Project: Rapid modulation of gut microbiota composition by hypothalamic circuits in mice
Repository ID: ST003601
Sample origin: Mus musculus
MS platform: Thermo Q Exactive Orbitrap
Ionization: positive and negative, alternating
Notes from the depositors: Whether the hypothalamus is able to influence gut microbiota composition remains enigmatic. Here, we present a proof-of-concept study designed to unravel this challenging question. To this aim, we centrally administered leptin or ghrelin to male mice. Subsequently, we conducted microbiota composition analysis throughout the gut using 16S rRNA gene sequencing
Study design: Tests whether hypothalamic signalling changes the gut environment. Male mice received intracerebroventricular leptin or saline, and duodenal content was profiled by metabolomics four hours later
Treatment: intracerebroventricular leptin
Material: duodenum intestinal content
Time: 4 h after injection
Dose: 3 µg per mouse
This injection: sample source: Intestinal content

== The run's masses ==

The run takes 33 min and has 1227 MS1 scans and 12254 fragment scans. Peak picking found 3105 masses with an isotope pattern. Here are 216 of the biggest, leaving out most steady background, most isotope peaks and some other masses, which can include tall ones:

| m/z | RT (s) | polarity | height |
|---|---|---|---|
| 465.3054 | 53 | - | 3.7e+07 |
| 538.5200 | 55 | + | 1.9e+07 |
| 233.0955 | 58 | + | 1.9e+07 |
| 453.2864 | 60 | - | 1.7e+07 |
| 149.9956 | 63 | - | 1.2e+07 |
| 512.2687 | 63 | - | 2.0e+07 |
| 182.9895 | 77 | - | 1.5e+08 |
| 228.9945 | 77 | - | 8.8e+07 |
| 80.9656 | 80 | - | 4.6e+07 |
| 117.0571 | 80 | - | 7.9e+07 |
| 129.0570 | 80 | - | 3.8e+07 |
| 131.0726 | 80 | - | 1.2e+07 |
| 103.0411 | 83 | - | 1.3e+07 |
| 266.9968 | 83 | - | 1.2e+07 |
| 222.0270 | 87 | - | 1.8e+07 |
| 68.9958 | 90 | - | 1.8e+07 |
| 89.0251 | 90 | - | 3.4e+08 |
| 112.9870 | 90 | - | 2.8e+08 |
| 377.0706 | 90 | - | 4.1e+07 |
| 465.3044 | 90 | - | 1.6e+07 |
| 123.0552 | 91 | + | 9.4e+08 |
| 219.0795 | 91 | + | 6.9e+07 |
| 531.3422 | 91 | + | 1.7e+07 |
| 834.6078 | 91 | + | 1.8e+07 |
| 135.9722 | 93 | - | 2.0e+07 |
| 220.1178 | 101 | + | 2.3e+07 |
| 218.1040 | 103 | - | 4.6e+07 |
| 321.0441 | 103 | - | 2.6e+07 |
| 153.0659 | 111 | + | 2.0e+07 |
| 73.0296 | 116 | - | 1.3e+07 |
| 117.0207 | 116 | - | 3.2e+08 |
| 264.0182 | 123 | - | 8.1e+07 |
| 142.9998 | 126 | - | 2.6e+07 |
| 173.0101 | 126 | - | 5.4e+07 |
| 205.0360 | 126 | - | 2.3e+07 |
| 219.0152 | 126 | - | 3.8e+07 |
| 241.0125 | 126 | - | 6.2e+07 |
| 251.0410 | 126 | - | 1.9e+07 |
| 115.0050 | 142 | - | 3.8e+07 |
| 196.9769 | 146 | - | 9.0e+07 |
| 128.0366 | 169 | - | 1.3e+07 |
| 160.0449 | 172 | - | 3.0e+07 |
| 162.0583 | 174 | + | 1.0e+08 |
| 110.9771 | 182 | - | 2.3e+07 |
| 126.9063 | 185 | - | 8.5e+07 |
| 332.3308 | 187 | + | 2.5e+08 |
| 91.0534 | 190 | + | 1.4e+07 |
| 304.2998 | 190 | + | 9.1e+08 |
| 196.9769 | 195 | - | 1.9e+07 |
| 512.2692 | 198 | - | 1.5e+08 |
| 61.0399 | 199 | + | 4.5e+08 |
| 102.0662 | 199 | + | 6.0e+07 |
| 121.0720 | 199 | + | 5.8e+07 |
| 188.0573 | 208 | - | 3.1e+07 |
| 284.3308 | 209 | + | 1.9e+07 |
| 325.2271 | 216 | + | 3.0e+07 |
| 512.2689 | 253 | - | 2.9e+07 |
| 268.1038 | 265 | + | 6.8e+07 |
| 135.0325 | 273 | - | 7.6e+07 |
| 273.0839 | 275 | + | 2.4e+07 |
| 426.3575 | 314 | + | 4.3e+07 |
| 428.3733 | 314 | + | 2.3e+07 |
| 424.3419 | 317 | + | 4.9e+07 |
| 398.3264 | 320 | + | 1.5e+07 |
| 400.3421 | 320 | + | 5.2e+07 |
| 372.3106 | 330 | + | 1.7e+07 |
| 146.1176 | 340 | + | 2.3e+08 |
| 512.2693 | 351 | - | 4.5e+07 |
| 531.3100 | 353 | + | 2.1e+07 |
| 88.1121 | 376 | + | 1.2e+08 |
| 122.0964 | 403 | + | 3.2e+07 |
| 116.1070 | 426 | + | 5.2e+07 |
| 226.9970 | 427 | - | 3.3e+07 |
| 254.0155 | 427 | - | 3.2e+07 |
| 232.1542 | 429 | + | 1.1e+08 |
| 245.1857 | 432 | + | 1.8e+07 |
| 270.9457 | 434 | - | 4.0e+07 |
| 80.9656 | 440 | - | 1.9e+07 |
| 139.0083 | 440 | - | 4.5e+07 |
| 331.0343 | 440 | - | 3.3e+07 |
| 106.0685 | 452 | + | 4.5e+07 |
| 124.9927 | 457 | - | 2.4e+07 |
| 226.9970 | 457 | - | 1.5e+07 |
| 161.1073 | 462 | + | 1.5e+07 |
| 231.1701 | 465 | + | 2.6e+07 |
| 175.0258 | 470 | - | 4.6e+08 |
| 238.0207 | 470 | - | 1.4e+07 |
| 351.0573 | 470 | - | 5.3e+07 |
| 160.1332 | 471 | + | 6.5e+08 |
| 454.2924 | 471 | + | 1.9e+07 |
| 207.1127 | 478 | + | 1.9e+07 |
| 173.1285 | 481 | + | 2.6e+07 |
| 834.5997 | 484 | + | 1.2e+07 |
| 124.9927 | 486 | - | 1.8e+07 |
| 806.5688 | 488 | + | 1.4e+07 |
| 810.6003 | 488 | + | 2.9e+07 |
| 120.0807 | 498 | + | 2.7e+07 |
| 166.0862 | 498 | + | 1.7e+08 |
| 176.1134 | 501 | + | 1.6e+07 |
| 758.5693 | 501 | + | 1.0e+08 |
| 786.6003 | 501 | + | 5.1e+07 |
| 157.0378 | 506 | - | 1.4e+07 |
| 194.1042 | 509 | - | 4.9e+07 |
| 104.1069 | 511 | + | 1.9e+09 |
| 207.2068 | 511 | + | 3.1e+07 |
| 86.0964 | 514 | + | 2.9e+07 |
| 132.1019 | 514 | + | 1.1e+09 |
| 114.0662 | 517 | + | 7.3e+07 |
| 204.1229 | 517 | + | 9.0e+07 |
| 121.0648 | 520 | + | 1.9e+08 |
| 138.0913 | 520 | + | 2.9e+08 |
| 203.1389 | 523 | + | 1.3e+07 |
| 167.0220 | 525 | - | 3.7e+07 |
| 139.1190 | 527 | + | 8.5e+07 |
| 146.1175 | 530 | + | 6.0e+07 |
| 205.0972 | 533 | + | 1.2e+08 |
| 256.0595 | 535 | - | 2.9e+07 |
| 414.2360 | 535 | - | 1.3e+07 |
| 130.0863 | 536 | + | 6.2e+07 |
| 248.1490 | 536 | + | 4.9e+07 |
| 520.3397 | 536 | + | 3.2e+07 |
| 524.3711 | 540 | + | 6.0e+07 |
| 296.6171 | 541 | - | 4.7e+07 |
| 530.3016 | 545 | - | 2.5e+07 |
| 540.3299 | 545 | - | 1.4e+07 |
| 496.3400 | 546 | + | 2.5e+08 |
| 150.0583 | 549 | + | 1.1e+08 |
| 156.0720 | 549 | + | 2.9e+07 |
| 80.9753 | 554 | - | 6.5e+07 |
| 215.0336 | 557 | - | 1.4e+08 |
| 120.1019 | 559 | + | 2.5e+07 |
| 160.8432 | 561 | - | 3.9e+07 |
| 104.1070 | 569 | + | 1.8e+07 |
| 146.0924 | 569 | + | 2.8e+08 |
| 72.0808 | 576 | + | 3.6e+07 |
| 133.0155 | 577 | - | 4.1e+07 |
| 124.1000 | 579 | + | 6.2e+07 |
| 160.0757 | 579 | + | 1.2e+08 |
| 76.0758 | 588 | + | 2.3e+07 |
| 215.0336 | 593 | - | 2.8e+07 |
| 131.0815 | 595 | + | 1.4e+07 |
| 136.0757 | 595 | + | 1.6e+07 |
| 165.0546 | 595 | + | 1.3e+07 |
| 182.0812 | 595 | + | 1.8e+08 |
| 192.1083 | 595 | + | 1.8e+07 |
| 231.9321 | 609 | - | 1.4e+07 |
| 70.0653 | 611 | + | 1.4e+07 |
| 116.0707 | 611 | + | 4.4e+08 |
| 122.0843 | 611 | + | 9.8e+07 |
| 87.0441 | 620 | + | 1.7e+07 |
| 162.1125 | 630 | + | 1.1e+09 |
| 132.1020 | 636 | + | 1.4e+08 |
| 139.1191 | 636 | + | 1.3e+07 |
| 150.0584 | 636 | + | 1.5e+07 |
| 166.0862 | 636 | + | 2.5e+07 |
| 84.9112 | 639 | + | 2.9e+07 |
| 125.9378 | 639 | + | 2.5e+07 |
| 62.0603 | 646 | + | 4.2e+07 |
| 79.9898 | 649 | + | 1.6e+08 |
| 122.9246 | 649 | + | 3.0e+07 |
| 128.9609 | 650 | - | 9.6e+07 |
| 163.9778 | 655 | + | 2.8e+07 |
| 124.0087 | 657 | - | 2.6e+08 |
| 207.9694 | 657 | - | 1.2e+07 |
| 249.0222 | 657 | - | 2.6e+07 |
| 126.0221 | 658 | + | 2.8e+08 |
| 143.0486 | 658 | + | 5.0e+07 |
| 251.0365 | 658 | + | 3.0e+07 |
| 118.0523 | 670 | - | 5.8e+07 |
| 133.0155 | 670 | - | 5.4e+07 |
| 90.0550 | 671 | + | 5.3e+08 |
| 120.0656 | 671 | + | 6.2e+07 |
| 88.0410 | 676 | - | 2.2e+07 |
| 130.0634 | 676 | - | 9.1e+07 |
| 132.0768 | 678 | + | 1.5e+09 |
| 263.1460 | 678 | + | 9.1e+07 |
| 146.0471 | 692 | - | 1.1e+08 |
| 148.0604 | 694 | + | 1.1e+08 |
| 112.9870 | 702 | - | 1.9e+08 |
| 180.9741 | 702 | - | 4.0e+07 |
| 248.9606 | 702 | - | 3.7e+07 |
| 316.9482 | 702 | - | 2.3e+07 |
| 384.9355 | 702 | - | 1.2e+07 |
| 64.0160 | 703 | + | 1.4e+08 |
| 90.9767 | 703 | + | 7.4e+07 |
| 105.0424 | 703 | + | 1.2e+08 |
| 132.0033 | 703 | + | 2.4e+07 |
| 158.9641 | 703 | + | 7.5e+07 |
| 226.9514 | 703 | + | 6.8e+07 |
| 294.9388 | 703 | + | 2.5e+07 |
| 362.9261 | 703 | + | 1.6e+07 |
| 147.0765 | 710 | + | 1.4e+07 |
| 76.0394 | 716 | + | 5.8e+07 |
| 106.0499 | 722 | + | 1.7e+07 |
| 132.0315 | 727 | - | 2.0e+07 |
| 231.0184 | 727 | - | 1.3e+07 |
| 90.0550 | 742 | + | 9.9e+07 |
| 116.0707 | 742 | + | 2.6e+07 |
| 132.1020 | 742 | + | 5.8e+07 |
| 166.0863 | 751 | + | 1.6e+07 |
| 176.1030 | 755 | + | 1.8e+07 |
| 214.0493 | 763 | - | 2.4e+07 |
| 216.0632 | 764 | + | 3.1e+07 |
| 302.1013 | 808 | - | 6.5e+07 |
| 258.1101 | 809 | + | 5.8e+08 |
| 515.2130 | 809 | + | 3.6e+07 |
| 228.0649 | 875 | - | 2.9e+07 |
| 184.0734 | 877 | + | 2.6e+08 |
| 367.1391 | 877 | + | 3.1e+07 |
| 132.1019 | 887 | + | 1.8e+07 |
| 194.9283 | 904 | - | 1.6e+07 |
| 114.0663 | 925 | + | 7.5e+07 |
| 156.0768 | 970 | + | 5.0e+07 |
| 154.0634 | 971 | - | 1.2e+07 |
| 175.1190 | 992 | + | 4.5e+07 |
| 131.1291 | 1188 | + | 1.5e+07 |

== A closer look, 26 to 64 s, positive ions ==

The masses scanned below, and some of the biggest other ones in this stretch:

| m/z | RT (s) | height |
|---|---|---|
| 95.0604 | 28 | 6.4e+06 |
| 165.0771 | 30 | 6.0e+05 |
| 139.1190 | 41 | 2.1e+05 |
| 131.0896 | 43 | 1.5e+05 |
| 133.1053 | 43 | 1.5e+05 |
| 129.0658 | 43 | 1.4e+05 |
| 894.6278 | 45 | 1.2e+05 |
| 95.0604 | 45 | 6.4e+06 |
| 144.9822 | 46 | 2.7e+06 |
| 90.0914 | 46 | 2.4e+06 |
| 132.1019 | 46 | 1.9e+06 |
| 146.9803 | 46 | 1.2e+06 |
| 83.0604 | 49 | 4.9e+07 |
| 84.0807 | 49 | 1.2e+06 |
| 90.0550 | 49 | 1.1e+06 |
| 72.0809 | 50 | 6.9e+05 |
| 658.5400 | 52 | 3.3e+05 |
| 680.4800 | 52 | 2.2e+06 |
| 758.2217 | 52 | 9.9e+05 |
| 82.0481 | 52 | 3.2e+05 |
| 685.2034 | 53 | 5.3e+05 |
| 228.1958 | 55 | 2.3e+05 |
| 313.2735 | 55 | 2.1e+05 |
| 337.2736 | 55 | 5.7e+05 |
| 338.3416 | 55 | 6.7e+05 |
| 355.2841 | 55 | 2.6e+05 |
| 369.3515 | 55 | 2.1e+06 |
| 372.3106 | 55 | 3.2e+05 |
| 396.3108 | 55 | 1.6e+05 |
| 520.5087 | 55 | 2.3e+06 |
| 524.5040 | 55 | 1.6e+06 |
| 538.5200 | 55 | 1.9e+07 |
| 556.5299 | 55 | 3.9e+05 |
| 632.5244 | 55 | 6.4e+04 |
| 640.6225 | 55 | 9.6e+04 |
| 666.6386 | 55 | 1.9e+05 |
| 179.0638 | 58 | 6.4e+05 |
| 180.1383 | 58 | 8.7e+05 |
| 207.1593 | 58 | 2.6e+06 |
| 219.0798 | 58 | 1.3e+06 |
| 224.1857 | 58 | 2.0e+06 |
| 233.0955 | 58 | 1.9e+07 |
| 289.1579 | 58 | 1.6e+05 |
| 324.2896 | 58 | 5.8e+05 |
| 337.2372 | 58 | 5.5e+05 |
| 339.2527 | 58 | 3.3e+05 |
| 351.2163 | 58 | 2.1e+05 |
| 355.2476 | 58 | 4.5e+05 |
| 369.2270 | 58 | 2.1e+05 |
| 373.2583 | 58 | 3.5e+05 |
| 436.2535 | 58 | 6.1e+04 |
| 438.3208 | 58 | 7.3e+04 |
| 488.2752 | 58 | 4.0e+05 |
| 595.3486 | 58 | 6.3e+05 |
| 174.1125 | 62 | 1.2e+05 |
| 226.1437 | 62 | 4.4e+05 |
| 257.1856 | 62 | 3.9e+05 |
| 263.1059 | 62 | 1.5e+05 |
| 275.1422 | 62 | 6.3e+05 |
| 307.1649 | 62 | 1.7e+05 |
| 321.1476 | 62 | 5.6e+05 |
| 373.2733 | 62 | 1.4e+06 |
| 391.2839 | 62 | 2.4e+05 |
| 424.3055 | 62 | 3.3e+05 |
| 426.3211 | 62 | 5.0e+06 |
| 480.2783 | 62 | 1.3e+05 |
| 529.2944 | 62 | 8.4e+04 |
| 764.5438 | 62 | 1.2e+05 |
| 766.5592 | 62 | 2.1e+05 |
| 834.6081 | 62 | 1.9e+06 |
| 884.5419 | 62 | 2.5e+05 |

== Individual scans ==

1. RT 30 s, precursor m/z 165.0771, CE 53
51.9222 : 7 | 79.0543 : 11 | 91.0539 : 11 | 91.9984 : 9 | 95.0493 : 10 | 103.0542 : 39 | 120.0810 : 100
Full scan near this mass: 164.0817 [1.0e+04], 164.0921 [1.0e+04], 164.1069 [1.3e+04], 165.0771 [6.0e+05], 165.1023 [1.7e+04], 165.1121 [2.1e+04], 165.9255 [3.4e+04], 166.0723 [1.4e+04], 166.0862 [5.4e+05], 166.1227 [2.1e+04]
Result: The ion is C7H9N4O+. This scan alone may not settle the call. Much of the strong signal is not assigned to this ion.

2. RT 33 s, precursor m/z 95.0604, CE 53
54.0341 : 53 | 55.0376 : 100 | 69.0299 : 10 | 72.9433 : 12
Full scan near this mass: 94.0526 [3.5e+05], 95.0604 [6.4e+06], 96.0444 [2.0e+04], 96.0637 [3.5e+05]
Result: Ion formula probably C5H7N2+. Much of the strong signal is not assigned to this ion.

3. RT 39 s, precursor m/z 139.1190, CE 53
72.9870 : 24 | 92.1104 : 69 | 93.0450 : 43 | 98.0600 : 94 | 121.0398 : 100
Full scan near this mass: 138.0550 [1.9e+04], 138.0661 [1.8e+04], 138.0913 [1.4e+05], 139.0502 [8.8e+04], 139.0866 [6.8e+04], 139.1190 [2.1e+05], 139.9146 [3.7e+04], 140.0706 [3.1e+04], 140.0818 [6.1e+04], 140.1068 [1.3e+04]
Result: Unassigned.

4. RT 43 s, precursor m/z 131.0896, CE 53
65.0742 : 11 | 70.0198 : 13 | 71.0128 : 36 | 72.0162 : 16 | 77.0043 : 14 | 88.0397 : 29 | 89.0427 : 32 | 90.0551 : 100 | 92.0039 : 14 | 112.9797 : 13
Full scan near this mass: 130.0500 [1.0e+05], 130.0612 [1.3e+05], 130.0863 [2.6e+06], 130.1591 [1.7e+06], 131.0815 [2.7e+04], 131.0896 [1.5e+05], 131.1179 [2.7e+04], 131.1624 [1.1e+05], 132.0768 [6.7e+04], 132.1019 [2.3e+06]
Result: Neutral losses: C3H6 to 89.0427. Ion C6H12NO2+, likely [M+H]+ of C6H11NO2; structure open. What was isolated is the M+1 isotope of that ion. The spectrum may be mixed.

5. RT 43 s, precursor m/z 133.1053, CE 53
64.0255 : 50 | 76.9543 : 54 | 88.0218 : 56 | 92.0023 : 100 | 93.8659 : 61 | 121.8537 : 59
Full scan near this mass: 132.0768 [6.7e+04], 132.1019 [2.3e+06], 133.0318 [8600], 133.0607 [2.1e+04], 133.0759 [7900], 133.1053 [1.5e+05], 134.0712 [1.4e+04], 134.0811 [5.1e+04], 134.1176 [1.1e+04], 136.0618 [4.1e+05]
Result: Ion formula probably C6H14NO2+. What was isolated is the M+1 isotope of that ion.

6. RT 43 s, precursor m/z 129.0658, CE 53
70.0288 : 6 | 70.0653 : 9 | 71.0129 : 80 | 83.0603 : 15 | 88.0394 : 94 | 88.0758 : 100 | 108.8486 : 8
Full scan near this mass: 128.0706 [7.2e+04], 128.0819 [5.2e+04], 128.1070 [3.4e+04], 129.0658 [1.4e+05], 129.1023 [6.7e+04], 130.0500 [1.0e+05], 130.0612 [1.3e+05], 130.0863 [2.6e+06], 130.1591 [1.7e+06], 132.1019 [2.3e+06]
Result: Neutral losses: CH2O2 to 83.0603. Fragments: 88.0394 C3H6NO2+, 71.0129 C3H3O2+. The ion is C5H9N2O2+. Likely class: Carboxylic acids and derivatives.

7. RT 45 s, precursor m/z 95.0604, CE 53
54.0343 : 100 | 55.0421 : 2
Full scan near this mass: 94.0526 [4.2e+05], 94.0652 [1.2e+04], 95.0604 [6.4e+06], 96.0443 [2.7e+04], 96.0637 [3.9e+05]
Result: The ion is C5H7N2+.

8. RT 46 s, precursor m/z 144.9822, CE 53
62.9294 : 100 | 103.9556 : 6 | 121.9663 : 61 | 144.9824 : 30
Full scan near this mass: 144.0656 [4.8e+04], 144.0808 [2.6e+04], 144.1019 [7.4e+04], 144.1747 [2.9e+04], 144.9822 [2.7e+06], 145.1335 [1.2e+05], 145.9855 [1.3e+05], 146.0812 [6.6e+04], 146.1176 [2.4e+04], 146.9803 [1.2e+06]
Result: Likely inorganic or metal-containing ion.

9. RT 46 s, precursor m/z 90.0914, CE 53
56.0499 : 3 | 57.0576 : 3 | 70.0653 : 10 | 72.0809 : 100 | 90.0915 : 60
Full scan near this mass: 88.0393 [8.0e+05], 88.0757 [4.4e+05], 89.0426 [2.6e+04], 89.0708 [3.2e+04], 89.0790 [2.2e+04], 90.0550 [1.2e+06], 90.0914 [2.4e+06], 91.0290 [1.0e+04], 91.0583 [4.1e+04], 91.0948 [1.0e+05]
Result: Neutral losses: H2O to 72.0809. [M+H]+ of C4H11NO, probably Dimethylethanolamine, CN(C)CCO. Likely class: Organonitrogen compounds.
Structure candidates for C4H11NO [M+H]+, most likely first: Dimethylethanolamine, CN(C)CCO (77%) | something else (23%)

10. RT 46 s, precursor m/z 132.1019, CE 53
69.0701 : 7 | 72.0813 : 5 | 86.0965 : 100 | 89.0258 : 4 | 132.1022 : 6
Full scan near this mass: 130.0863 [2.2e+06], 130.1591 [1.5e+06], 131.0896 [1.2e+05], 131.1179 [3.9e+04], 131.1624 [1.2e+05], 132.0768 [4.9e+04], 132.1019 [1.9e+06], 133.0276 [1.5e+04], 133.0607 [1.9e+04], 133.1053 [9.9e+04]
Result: Neutral losses: CH2O2 to 86.0965. Assigned ions: 86.0965 C5H12N+, 69.0701 C5H9+. [M+H]+ of C6H13NO2; a weak lead is Leucine, CC(C)CC(N)C(=O)O or something close to it. Likely class: Carboxylic acids and derivatives.
Structure candidates for C6H13NO2 [M+H]+, most likely first: Leucine, CC(C)CC(N)C(=O)O (28%) | Isoleucine, CCC(C)C(N)C(=O)O (9%) | something else (63%)

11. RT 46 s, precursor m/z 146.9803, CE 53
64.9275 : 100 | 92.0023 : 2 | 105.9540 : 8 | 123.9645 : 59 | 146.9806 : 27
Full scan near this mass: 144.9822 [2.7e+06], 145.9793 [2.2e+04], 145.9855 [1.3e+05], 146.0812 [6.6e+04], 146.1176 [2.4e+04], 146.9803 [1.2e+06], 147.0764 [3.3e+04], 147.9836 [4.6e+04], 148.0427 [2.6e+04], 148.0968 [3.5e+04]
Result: Likely inorganic or metal-containing ion.

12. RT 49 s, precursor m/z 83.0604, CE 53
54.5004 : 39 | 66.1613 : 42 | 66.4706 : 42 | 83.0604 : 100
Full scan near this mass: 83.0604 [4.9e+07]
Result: The ion is C4H7N2+. This scan alone may not settle the call. Much of the strong signal is not assigned to this ion.

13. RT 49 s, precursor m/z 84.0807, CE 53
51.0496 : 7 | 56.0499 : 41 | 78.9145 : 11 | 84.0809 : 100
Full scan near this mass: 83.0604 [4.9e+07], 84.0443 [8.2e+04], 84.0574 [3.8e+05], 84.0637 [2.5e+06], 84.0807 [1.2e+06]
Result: Neutral losses: C2H4 to 56.0499. Ion C5H10N+, likely [M+H]+ of C5H9N; structure open. The spectrum may be mixed.
Structure candidates for C5H9N [M+H]+, most likely first: 2-Methylbutyronitrile, CCC(C)C#N (11%) | something else (89%)

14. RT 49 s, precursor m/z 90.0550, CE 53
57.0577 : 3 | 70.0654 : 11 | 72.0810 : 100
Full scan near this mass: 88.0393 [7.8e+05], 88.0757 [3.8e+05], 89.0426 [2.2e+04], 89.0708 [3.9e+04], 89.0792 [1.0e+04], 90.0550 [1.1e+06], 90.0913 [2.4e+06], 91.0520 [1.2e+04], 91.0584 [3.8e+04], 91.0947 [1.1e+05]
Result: The ion is C3H8NO2+. Much of the strong signal is not assigned to this ion. The spectrum may be mixed.

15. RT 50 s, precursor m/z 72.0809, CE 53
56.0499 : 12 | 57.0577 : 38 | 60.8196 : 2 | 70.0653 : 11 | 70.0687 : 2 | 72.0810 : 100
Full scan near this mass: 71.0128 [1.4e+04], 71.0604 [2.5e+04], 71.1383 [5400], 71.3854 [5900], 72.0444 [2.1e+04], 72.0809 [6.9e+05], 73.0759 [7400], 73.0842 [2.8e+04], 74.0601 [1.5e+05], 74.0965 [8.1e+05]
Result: The ion is C4H10N+.

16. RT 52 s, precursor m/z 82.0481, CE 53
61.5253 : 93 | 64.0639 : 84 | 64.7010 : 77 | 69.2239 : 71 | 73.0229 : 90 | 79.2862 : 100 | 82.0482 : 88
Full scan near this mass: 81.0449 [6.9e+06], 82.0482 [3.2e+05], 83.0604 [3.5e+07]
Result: Ion formula probably C4H5N2+. What was isolated is the M+1 isotope of that ion.

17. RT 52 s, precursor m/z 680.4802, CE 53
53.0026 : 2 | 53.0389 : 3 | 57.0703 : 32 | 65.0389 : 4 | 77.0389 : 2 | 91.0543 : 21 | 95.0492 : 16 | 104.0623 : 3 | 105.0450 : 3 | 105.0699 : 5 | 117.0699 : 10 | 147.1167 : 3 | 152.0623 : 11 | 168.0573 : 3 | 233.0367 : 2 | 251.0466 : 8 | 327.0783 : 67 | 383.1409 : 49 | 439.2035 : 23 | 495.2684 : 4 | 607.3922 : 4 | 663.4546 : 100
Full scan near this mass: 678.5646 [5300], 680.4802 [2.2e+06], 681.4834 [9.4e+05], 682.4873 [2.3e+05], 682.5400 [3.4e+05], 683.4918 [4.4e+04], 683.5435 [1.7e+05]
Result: Neutral losses: NH3 to 663.4546. Likely Tris(2,4-di-tert-butylphenyl)phosphate, CC(C)(C)c1ccc(OP(=O)(Oc2ccc(C(C)(C)C)cc2C(C)(C)C)Oc2ccc(C(C)(C)C)cc2C(C)(C)C)c(C(C)(C)C)c1 or a close isomer (C42H63O4P, [M+NH4]+). Likely class: Organic phosphoric acids and derivatives.
Structure candidates for C42H63O4P [M+NH4]+, most likely first: Tris(2,4-di-tert-butylphenyl)phosphate, CC(C)(C)c1ccc(OP(=O)(Oc2ccc(C(C)(C)C)cc2C(C)(C)C)Oc2ccc(C(C)(C)C)cc2C(C)(C)C)c(C(C)(C)C)c1 (34%) | tris(3,5-ditert-butylphenyl) phosphate, CC(C)(C)c1cc(OP(=O)(Oc2cc(C(C)(C)C)cc(C(C)(C)C)c2)Oc2cc(C(C)(C)C)cc(C(C)(C)C)c2)cc(C(C)(C)C)c1 (6%) | tris[4-(2,4,4-trimethylpentan-2-yl)phenyl] phosphate, CC(C)(C)CC(C)(C)c1ccc(OP(=O)(Oc2ccc(C(C)(C)CC(C)(C)C)cc2)Oc2ccc(C(C)(C)CC(C)(C)C)cc2)cc1 (5%) | tris(3,4-ditert-butylphenyl) phosphate, CC(C)(C)c1ccc(OP(=O)(Oc2ccc(C(C)(C)C)c(C(C)(C)C)c2)Oc2ccc(C(C)(C)C)c(C(C)(C)C)c2)cc1C(C)(C)C (3%) | something else (52%)

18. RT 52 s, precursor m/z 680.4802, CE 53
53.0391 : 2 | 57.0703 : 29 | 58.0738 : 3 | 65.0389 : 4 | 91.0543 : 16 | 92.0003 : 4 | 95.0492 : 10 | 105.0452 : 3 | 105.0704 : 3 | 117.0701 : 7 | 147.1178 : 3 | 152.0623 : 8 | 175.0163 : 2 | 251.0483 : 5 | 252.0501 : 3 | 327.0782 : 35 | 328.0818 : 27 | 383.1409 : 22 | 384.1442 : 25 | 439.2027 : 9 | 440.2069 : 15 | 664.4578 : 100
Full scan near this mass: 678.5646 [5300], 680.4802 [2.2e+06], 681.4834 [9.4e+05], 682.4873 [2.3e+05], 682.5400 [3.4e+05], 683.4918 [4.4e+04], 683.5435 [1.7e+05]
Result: Assigned ions: 327.0782 C18H16O4P+, 57.0703 C4H9+. Ion formula probably C42H67NO4P+.

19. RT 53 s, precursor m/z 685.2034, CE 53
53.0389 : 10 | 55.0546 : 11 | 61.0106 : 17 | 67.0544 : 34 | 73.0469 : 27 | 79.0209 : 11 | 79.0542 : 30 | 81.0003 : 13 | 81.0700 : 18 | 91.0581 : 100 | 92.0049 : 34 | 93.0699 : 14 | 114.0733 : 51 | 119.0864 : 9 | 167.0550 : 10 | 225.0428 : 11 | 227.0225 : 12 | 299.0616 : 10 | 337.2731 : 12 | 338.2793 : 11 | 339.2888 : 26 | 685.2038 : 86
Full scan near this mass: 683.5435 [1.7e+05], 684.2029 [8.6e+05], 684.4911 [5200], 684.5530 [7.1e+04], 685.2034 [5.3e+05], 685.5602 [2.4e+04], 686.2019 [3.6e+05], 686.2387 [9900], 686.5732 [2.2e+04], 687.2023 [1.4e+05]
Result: Low-mass fragments fit 93.0699 C7H9+, 81.0700 C6H9+, 79.0542 C6H7+, 67.0544 C5H7+, 55.0546 C4H7+.

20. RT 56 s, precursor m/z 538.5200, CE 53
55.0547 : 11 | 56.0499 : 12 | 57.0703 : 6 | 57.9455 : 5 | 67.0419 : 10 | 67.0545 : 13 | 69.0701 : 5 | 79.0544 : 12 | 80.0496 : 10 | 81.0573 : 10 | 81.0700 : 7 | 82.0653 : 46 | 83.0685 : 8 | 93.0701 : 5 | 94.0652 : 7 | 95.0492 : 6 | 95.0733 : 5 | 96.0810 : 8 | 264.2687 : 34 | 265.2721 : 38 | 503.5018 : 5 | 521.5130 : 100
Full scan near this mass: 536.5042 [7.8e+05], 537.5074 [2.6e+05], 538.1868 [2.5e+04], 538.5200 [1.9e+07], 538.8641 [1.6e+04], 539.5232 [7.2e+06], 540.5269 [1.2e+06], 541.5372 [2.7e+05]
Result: Fragments: 264.2687 C18H34N+, 82.0653 C5H8N+, 79.0544 C6H7+, 67.0545 C5H7+, 56.0499 C3H6N+, 55.0547 C4H7+. The ion is C34H68NO3+. Likely class: Sphingolipids.

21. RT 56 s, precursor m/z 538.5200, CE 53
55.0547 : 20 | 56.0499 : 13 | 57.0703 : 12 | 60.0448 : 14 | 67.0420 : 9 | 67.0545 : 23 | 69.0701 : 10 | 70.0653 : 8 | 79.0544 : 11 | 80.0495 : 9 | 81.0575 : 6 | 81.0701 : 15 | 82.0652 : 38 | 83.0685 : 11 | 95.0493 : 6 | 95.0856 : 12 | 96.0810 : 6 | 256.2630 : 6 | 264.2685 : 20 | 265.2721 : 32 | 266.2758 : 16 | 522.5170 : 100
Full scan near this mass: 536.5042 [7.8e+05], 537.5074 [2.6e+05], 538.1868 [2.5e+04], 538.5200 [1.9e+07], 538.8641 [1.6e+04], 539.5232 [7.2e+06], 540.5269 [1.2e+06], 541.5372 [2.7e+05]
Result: Assigned product ions: 264.2685 C18H34N+, 82.0652 C5H8N+, 81.0701 C6H9+, 67.0545 C5H7+, 60.0448 C2H6NO+, 55.0547 C4H7+. The ion is C34H68NO3+.

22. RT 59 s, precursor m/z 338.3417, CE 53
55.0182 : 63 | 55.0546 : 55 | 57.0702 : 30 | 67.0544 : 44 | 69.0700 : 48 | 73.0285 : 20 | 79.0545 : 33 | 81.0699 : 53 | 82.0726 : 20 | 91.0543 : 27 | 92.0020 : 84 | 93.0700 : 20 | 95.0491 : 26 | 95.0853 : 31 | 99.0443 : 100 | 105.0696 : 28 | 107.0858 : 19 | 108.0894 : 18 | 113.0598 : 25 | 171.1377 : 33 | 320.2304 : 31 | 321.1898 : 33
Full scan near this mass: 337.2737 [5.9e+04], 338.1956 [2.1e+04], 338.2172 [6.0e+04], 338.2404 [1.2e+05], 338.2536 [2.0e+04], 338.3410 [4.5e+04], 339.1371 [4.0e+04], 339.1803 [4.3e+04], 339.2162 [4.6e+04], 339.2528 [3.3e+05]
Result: The ion is C22H44NO+. Likely class: Fatty Acyls. This scan alone may not settle the call. The spectrum may be mixed.

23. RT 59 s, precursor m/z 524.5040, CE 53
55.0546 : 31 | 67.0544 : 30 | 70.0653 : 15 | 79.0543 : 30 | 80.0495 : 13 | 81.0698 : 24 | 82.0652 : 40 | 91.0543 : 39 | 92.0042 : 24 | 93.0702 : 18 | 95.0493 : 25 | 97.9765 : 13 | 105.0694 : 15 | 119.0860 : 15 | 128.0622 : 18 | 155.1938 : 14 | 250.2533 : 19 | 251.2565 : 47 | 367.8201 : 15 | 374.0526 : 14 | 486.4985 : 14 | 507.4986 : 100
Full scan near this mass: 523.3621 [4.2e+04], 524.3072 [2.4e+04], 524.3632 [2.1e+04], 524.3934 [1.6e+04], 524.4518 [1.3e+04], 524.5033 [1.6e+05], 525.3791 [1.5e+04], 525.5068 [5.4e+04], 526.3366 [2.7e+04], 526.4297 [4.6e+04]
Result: Ion formula probably C33H66NO3+. This scan alone may not settle the call.

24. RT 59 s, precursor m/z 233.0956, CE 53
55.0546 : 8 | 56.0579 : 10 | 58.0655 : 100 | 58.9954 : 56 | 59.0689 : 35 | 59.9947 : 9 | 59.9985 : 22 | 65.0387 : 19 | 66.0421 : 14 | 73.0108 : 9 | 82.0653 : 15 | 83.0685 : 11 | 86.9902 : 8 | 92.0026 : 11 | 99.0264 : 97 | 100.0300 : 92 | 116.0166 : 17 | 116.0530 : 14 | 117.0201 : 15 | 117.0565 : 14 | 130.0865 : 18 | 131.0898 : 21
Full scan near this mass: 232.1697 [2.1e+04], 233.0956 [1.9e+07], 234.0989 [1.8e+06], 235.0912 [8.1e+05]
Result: Ion C9H17N2O3S+, likely [M+H]+ of C9H16N2O3S; structure open. This scan alone may not settle the call.
Structure candidates for C9H16N2O3S [M+H]+, most likely first: COC(=O)CNC(=O)C1CSC(C)(C)N1 (15%) | CC(NC(=O)C1CSC(C)(C)N1)C(=O)O (in silico) (12%) | something else (73%)

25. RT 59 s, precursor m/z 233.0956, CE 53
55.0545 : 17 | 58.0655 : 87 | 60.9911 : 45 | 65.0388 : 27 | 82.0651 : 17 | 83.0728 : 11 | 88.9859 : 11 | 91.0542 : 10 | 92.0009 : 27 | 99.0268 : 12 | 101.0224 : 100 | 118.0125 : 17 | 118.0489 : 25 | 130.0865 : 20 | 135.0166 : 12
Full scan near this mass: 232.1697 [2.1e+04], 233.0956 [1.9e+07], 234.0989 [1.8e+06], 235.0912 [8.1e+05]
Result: Ion C9H17N2O3S+, likely [M+H]+ of C9H16N2O3S; structure open. This scan alone may not settle the call.
Structure candidates for C9H16N2O3S [M+H]+, most likely first: COC(=O)CNC(=O)C1CSC(C)(C)N1 (15%) | CC(NC(=O)C1CSC(C)(C)N1)C(=O)O (in silico) (12%) | something else (73%)

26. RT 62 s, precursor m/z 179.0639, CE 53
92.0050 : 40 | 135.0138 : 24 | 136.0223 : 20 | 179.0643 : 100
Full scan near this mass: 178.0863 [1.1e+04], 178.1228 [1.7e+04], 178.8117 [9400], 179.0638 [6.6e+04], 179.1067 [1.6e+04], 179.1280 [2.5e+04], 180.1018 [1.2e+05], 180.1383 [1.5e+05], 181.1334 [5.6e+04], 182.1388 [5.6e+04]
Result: Ion formula probably C9H11N2S+.

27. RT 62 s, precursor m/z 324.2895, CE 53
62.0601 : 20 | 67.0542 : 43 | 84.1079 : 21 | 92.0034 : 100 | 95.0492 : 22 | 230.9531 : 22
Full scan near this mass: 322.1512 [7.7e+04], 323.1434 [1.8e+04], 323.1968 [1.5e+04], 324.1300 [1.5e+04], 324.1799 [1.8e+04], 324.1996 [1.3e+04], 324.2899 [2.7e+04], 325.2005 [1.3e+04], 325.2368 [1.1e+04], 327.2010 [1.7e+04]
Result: Assigned ions: 95.0492 C6H7O+, 67.0542 C5H7+, 62.0601 C2H8NO+. Ion formula probably C20H38NO2+. Much of the strong signal is not assigned to this ion. The spectrum may be mixed.

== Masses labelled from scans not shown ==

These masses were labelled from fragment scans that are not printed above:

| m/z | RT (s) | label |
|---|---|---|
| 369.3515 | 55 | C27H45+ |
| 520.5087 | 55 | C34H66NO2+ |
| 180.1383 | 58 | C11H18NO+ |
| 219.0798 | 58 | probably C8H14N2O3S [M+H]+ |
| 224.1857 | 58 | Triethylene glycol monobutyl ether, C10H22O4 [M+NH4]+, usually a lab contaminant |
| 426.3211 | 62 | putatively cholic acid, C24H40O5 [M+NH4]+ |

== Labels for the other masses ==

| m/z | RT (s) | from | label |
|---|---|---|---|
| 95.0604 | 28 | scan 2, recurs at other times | tentatively C5H7N2+ (the spectrum may be mixed) (perhaps background, or a peak's tail) |
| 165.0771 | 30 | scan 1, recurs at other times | probably C7H9N4O+ (the spectrum may be mixed) (perhaps background, or a peak's tail) |
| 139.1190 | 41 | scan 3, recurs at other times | unlabelled (perhaps background, or a peak's tail) |
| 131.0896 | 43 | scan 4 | perhaps an isotope peak of C6H12NO2+ |
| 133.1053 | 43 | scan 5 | perhaps an isotope peak of C6H14NO2+ |
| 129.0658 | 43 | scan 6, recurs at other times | C5H9N2O2+ (perhaps background, or a peak's tail) |
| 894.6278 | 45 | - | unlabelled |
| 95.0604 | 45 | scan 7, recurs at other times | C5H7N2+ (perhaps background, or a peak's tail) |
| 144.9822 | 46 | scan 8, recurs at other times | probably an inorganic or metal-containing ion (perhaps background, or a peak's tail) |
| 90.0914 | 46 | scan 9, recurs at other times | likely Dimethylethanolamine, C4H11NO [M+H]+ (perhaps background, or a peak's tail) |
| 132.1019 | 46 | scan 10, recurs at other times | tentatively Leucine or an isomer, C6H13NO2 [M+H]+ (perhaps background, or a peak's tail) |
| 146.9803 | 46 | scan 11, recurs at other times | probably an inorganic or metal-containing ion (perhaps background, or a peak's tail) |
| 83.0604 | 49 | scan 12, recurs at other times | probably C4H7N2+ (the spectrum may be mixed) (perhaps background, or a peak's tail) |
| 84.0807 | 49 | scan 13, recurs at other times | probably C5H9N [M+H]+ (the spectrum may be mixed) (perhaps background, or a peak's tail) |
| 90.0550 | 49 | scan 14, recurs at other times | probably C3H8NO2+ (the spectrum may be mixed) (perhaps background, or a peak's tail) |
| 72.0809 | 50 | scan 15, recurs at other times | C4H10N+ (perhaps background, or a peak's tail) |
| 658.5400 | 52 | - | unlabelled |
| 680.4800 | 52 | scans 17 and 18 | likely Tris(2,4-di-tert-butylphenyl)phosphate or an isomer, C42H63O4P [M+NH4]+, usually a lab contaminant |
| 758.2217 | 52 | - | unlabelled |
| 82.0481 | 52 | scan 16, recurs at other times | perhaps an isotope peak of C4H5N2+ (perhaps background, or a peak's tail) |
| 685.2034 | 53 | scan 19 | unlabelled |
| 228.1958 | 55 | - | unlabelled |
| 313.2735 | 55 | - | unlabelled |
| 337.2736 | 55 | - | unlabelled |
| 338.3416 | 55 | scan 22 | probably C22H44NO+ (the spectrum may be mixed) |
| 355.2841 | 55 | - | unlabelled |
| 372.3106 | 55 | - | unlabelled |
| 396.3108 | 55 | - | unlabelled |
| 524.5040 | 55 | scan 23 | tentatively C33H66NO3+ |
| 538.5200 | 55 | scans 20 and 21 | C34H68NO3+ |
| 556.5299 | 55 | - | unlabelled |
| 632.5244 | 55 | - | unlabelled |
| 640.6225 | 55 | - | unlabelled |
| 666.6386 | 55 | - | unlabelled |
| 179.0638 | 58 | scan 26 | tentatively C9H11N2S+ |
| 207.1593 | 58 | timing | probably [M+H]+ of the molecule that gives 224.1857 (Triethylene glycol monobutyl ether), usually a lab contaminant |
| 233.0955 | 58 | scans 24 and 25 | probably C9H16N2O3S [M+H]+ |
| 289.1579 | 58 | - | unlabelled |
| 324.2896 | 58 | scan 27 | tentatively C20H38NO2+ (the spectrum may be mixed) |
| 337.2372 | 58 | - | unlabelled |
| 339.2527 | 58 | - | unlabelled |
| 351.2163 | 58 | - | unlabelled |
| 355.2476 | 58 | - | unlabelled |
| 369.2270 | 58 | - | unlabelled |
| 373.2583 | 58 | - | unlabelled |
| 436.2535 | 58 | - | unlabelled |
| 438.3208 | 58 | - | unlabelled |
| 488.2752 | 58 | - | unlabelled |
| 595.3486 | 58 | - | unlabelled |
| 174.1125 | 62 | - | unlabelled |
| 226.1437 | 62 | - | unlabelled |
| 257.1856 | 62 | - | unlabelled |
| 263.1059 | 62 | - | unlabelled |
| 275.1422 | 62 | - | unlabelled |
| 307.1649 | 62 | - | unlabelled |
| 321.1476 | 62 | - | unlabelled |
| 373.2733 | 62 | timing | probably [M+H-2H2O]+ of the molecule that gives 426.3211 (putatively cholic acid) |
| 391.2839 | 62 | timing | probably [M+H-H2O]+ of the molecule that gives 426.3211 (putatively cholic acid) |
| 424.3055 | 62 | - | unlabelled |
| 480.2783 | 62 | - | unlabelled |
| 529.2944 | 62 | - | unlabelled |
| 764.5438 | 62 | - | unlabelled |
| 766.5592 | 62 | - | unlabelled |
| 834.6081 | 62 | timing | probably [2M+NH4]+ of the molecule that gives 426.3211 (putatively cholic acid) |
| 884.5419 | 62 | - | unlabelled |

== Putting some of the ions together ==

- At 58 s, 2 masses probably come from one molecule, Triethylene glycol monobutyl ether (C10H22O4), usually a lab contaminant: 224.1857 [M+NH4]+ and 207.1593 [M+H]+.
- At 62 s, 4 masses probably come from one molecule, putatively cholic acid (C24H40O5): 426.3211 [M+NH4]+, 391.2839 [M+H-H2O]+, 373.2733 [M+H-2H2O]+ and 834.6081 [2M+NH4]+.